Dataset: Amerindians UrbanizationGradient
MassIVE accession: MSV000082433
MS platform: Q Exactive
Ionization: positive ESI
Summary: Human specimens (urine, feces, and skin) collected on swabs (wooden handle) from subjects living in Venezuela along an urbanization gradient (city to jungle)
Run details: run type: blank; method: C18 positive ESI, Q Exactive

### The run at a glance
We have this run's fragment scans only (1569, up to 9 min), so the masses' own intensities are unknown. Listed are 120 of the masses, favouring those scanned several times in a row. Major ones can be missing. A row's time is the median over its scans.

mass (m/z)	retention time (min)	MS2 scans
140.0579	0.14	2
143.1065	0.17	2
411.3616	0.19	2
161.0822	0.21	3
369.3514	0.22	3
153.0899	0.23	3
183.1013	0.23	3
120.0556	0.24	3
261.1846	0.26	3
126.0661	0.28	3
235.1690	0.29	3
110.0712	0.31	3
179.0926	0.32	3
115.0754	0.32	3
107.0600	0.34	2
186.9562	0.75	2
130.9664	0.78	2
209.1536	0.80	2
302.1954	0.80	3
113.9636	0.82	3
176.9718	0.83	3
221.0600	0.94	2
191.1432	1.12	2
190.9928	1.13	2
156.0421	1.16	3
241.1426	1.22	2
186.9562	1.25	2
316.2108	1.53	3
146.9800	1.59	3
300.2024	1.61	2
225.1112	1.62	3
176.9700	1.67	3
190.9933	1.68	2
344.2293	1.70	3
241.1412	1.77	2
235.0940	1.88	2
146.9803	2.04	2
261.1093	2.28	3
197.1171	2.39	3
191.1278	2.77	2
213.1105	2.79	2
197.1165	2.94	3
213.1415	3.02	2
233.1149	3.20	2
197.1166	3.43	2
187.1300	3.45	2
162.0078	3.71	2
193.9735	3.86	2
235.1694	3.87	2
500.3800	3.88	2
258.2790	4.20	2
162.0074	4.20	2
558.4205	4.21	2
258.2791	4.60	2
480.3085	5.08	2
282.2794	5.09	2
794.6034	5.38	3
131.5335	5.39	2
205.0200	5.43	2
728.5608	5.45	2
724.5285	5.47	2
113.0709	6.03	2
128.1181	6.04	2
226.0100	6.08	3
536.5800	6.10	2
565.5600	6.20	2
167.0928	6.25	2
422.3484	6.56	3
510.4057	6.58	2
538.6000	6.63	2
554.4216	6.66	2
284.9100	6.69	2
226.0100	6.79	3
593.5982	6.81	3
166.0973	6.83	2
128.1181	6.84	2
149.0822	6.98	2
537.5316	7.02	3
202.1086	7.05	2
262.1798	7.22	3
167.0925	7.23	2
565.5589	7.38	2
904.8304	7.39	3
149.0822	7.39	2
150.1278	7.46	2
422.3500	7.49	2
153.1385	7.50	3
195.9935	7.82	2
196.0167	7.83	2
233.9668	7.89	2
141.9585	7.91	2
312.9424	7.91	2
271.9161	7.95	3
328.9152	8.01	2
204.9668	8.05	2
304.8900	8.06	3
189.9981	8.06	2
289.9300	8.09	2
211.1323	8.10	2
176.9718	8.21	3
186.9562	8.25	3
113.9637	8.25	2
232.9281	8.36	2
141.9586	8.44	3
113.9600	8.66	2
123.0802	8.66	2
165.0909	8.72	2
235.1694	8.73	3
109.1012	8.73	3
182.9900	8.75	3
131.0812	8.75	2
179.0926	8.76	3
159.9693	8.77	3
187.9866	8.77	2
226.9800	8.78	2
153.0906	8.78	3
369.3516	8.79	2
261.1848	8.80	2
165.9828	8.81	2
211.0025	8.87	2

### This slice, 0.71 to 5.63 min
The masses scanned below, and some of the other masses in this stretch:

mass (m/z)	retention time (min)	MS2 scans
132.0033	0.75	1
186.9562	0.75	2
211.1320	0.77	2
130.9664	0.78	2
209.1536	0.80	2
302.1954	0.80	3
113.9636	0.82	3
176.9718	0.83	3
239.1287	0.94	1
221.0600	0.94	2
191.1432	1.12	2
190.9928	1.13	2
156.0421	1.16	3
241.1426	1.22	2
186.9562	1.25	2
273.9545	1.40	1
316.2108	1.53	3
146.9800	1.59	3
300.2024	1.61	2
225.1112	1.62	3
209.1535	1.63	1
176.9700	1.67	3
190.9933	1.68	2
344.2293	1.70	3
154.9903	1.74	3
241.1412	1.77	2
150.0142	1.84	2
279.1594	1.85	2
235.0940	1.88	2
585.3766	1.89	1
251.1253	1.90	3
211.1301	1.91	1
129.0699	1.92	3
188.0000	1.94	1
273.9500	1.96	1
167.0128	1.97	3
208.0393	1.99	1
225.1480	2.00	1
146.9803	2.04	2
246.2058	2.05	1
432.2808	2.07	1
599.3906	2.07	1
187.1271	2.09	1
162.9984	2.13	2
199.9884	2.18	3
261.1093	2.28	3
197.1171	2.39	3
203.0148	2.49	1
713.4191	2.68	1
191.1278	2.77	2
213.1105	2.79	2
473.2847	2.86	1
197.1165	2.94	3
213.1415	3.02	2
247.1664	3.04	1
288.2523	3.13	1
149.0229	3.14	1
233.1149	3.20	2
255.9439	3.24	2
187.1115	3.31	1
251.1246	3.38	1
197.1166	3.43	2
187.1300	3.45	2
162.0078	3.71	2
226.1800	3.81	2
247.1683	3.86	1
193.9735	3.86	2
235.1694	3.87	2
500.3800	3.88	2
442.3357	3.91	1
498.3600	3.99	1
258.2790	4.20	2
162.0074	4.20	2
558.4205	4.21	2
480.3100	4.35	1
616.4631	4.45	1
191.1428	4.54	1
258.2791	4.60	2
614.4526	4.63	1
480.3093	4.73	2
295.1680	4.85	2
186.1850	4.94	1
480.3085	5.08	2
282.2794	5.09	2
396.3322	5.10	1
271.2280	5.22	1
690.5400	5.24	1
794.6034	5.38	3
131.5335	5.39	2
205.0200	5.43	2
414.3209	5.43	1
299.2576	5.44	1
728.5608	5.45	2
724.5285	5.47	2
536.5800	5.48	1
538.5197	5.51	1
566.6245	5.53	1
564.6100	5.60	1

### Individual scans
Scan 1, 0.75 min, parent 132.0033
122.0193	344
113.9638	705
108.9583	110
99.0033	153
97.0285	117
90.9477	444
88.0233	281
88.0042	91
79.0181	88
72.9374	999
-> Not annotated.

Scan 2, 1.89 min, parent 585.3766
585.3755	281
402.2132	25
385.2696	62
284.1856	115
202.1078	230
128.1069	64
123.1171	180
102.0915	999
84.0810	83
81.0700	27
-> Tentative composition C30H53N2O9+.
Peaks: 84.0810 = C5H10N+; 102.0915 = C5H12NO+; 123.1171 = C9H15+; 128.1069 = C7H14NO+; 202.1078 = C9H16NO4+; 284.1856 = C15H26NO4+; 385.2696 = C20H37N2O5+; 585.3755 = precursor
Possible structures for C30H52N2O9 [M+H]+ (probability): CC1(C)CC(OC(=O)CCC(=O)OC2CC(C)(C)N(CCOC(=O)CCC(=O)O)C(C)(C)C2)CC(C)(C)N1CCO (in silico), p=10%; other, p=90%

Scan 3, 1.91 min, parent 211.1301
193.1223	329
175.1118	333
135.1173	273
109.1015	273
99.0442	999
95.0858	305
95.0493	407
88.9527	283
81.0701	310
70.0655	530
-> Not annotated.

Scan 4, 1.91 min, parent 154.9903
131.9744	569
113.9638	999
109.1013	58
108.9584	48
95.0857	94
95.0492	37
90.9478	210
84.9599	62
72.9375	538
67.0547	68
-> Reads as inorganic or metal-containing ion.

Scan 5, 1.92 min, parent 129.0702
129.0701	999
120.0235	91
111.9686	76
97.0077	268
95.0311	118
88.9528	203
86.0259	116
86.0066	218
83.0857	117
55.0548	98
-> Tentative composition C10H9+.

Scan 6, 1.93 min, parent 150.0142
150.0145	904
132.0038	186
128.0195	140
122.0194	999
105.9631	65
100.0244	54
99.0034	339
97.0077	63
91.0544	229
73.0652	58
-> Losses from the precursor: H2O to 132.0038, CO to 122.0194.

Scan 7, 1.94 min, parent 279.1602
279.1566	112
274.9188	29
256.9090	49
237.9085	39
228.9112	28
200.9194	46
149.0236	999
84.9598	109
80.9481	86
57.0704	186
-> [M+H]+ of C16H22O4; probably Diisobutyl phthalate, CC(C)COC(=O)c1ccccc1C(=O)OCC(C)C or a near isomer. Class: Benzene and substituted derivatives.
Peaks: 57.0704 = C4H9+; 149.0236 = C8H5O3+; 279.1566 = precursor

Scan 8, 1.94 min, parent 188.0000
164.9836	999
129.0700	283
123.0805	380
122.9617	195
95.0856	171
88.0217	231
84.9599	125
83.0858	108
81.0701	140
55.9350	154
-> Unknown.

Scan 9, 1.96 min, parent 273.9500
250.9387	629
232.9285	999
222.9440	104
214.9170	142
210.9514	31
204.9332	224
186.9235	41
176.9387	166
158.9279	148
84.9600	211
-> Reads as inorganic or metal-containing ion.

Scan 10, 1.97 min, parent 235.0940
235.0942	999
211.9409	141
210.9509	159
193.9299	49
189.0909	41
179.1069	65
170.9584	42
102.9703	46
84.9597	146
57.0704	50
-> Tentative composition C11H16NaO4+. Another ion of the same compound would help confirm this.

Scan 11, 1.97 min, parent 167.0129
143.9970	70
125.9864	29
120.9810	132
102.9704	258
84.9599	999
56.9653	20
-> Reads as inorganic or metal-containing ion.

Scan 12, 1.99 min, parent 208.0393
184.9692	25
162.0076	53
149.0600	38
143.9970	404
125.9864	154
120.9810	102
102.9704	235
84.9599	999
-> Reads as calcium adduct ion (CaC7H10N3O2+).

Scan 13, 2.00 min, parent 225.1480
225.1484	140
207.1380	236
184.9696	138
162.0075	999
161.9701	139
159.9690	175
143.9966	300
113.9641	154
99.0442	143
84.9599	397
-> Tentative composition C13H21O3+. This scan alone may not settle the call. Much of the strong signal is not assigned to this ion.

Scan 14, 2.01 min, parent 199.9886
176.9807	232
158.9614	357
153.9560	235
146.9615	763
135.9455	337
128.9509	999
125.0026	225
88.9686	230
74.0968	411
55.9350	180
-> Reads as inorganic or metal-containing ion.

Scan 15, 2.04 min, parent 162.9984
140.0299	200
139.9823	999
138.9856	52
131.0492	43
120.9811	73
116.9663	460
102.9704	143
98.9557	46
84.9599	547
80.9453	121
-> Reads as inorganic or metal-containing ion. This scan alone may not settle the call.

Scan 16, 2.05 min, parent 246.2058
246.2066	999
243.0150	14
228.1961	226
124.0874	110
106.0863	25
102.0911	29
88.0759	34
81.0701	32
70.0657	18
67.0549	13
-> Tentative composition C13H28NO3+.
Peaks: 67.0549 = C5H7+; 70.0657 = C4H8N+; 81.0701 = C6H9+; 88.0759 = C4H10NO+; 102.0911 = C5H12NO+; 106.0863 = C4H12NO2+; 228.1961 = C13H26NO2+ loss of H2O; 246.2066 = precursor

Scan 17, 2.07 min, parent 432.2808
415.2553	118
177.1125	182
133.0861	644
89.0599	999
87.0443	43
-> [M+NH4]+ of C18H38O10, probably Nonaethylene glycol, OCCOCCOCCOCCOCCOCCOCCOCCOCCO. Class: Organooxygen compounds.
Peaks: 87.0443 = C4H7O2+; 89.0599 = C4H9O2+; 133.0861 = C6H13O3+; 177.1125 = C8H17O4+; 415.2553 = C18H39O10+ loss of NH3
Possible structures for C18H38O10 [M+NH4]+ (probability): Nonaethylene glycol, OCCOCCOCCOCCOCCOCCOCCOCCOCCO, p=88%; other, p=12%

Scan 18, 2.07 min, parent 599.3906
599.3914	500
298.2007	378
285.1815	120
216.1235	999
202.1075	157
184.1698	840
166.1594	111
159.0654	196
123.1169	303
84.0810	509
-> Tentative composition C31H55N2O9+.
Peaks: 84.0810 = C5H10N+; 123.1169 = C9H15+; 159.0654 = C7H11O4+; 166.1594 = C11H20N+; 184.1698 = C11H22NO+; 202.1075 = C9H16NO4+; 216.1235 = C10H18NO4+; 285.1815 = C14H25N2O4+; 298.2007 = C16H28NO4+; 599.3914 = precursor

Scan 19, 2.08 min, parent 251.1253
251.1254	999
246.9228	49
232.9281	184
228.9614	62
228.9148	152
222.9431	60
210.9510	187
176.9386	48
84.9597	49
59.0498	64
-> Reads as inorganic or metal-containing ion.

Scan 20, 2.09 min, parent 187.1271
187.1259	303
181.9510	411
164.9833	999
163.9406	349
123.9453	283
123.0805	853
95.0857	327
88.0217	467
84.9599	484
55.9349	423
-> Tentative composition C9H19N2S+. The call may need more than this one scan. Much of the strong signal is not assigned to this ion.

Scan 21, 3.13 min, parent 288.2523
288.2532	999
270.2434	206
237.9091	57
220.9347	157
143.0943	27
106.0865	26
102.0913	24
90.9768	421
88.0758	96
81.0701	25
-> Tentative composition C16H34NO3+. This scan alone may not settle the call.

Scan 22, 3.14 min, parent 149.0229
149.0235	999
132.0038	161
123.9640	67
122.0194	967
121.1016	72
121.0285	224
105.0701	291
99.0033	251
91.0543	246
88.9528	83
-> Tentative composition C8H5O3+. This scan alone may not settle the call. Much of the strong signal is not assigned to this ion.

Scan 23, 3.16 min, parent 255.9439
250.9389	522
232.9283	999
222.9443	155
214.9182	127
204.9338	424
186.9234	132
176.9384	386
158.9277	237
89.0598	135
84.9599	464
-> Reads as inorganic or metal-containing ion.

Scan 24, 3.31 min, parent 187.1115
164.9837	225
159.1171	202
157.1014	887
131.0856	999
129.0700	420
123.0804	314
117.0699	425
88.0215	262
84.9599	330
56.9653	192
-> Tentative composition C13H15O+.
Peaks: 117.0699 = C9H9+ loss of C4H6O; 123.0804 = C8H11O+ loss of C5H4; 129.0700 = C10H9+ loss of C3H6O; 131.0856 = C10H11+ loss of C3H4O; 157.1014 = C12H13+ loss of CH2O; 159.1171 = C12H15+ loss of CO

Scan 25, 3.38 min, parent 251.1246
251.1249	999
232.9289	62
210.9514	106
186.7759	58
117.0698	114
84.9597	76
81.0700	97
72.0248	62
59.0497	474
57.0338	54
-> Low-mass fragments fit 81.0700 C6H9+, 59.0497 C3H7O+, 57.0338 C3H5O+.

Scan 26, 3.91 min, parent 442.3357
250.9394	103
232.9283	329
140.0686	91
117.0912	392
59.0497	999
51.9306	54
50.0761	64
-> Low-mass fragments fit 117.0912 C6H13O2+, 59.0497 C3H7O+.

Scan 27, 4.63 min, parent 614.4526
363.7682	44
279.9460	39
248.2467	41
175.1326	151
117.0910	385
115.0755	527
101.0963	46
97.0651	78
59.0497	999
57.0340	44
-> Low-mass fragments fit 117.0910 C6H13O2+, 115.0755 C6H11O2+, 97.0651 C6H9O+, 59.0497 C3H7O+. Tentative formulas, best first: C36H60N3O5+ 0.38.

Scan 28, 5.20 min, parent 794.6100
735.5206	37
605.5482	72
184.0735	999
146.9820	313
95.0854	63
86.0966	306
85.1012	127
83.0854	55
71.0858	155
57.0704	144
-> Low-mass fragments fit 95.0854 C7H11+, 86.0966 C5H12N+, 85.1012 C6H13+, 83.0854 C6H11+, 71.0858 C5H11+, 57.0704 C4H9+.

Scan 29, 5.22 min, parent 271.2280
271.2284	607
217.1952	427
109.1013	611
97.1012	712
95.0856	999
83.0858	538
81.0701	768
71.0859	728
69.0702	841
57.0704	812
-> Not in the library, but it fragments like FA 16:1 offset by +15.9949 = +O. Formula C16H30O3, [M+H]+. Probably an extra oxygen (hydroxylated or oxidized form); the site is not known. The link is tentative.
Peaks: 57.0704 = C4H9+; 69.0702 = C5H9+; 71.0859 = C5H11+; 81.0701 = C6H9+; 83.0858 = C6H11+; 95.0856 = C7H11+; 97.1012 = C7H13+; 109.1013 = C8H13+; 271.2284 = precursor

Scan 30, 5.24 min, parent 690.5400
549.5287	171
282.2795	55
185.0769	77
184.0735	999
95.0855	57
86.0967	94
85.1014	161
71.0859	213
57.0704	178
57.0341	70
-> The ion is C38H77NO7P+. Class: Glycerophospholipids.
Peaks: 57.0341 = C3H5O+; 57.0704 = C4H9+; 71.0859 = C5H11+; 85.1014 = C6H13+; 86.0967 = C5H12N+; 95.0855 = C7H11+; 184.0735 = C5H15NO4P+; 282.2795 = C18H36NO+

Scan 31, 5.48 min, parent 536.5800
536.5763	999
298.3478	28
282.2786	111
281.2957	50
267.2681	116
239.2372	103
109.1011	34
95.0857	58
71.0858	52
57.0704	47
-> Low-mass fragments fit 109.1011 C8H13+, 95.0857 C7H11+, 71.0858 C5H11+, 57.0704 C4H9+.

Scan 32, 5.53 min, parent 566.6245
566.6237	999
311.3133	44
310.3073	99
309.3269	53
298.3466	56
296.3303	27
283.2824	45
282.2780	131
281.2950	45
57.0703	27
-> Low-mass fragments fit 57.0703 C4H9+.

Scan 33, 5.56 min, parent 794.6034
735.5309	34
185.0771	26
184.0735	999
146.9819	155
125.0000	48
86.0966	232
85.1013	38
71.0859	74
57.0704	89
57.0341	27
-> C46H85NO7P+; most likely C46H84NO7P as [M+H]+. No structure assigned. Class: Glycerophospholipids.
Peaks: 57.0704 = C4H9+; 71.0859 = C5H11+; 86.0966 = C5H12N+; 125.0000 = C2H6O4P+; 184.0735 = C5H15NO4P+

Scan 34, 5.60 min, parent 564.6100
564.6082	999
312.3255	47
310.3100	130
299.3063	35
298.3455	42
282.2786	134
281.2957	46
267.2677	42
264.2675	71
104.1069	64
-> Low-mass fragments fit 104.1069 C5H14NO+. Commonly read as 104.1069 (choline), though other structures fit.

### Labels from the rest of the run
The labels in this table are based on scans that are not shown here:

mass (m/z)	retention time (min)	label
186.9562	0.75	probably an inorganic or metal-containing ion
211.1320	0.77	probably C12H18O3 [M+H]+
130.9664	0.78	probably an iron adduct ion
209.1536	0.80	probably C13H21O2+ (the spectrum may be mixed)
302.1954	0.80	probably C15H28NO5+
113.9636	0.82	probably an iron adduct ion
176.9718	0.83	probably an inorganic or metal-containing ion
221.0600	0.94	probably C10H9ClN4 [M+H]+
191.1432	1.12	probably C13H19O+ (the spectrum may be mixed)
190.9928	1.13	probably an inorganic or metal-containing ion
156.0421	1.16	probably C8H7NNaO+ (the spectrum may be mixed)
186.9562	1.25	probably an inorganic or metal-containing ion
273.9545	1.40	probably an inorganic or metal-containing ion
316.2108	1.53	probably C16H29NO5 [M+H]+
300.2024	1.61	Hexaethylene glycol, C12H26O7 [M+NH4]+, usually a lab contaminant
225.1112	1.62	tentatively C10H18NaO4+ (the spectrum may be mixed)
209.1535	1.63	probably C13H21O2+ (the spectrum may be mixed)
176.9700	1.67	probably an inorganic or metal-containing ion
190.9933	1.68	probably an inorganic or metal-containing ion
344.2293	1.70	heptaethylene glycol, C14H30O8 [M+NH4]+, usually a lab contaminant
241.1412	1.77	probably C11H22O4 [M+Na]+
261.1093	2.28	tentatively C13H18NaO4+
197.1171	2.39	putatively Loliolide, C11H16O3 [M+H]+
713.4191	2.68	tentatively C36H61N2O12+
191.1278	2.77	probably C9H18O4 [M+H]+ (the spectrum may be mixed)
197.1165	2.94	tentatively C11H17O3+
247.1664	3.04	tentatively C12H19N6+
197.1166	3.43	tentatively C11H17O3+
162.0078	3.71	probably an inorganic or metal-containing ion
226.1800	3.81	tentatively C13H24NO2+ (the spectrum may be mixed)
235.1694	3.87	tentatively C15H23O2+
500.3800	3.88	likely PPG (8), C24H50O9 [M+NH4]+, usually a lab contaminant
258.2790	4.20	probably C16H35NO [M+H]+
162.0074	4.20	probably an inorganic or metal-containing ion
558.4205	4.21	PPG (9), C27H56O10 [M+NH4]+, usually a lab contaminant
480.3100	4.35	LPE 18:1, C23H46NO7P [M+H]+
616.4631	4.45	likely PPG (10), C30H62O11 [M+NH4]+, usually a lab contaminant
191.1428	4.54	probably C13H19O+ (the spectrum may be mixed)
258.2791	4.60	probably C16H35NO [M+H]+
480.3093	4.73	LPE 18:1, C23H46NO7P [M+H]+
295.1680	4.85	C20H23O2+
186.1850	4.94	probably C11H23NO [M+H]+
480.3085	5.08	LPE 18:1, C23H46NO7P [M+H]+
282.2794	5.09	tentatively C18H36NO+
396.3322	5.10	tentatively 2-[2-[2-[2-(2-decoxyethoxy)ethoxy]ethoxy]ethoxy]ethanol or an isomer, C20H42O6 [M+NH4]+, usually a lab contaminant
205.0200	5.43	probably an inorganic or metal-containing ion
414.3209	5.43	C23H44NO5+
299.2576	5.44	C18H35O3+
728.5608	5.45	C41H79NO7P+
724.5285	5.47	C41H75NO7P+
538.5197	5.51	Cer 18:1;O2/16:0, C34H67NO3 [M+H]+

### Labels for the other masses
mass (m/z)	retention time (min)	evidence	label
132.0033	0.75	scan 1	unknown
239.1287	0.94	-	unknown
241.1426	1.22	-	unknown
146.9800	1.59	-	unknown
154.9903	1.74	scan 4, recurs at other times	probably an inorganic or metal-containing ion (perhaps background, or a peak's tail)
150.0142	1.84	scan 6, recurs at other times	unknown (perhaps background, or a peak's tail)
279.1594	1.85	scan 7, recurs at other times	likely Diisobutyl phthalate or an isomer, C16H22O4 [M+H]+, usually a lab contaminant (perhaps background, or a peak's tail)
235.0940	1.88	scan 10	tentatively C11H16NaO4+
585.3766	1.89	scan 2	tentatively C30H53N2O9+
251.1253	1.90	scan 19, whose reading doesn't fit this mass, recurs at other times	unknown (perhaps background, or a peak's tail)
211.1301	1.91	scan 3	unknown
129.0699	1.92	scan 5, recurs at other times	tentatively C10H9+ (perhaps background, or a peak's tail)
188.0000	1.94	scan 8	unknown
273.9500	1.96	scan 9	probably an inorganic or metal-containing ion
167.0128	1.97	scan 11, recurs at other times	probably an inorganic or metal-containing ion (perhaps background, or a peak's tail)
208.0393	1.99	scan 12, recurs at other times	probably a calcium adduct ion (perhaps background, or a peak's tail)
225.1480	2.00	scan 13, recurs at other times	tentatively C13H21O3+ (the spectrum may be mixed) (perhaps background, or a peak's tail)
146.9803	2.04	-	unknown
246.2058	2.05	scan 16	tentatively C13H28NO3+
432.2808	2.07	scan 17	likely Nonaethylene glycol, C18H38O10 [M+NH4]+, usually a lab contaminant
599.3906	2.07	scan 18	tentatively C31H55N2O9+
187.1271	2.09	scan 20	tentatively C9H19N2S+ (the spectrum may be mixed)
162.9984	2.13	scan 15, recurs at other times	probably an inorganic or metal-containing ion (perhaps background, or a peak's tail)
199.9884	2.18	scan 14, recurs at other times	probably an inorganic or metal-containing ion (perhaps background, or a peak's tail)
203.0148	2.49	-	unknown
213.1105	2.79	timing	probably [M+Na]+ of the molecule that gives 191.1278 (C9H18O4)
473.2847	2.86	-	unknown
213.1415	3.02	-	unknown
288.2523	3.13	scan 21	tentatively C16H34NO3+
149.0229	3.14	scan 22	tentatively C8H5O3+ (the spectrum may be mixed)
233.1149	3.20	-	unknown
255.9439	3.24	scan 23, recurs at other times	probably an inorganic or metal-containing ion (perhaps background, or a peak's tail)
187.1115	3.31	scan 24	tentatively C13H15O+
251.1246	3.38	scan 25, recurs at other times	unknown (perhaps background, or a peak's tail)
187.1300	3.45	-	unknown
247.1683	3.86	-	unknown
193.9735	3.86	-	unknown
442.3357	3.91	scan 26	unknown
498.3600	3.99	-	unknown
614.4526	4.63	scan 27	unknown
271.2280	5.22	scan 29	probably C16H30O3 [M+H]+
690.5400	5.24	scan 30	C38H77NO7P+
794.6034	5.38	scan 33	probably C46H84NO7P [M+H]+
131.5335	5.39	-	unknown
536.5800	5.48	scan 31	unknown
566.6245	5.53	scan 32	unknown
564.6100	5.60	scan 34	unknown

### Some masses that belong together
- At 2.77 min, 2 masses probably come from one molecule, C9H18O4: 191.1278 [M+H]+ and 213.1105 [M+Na]+.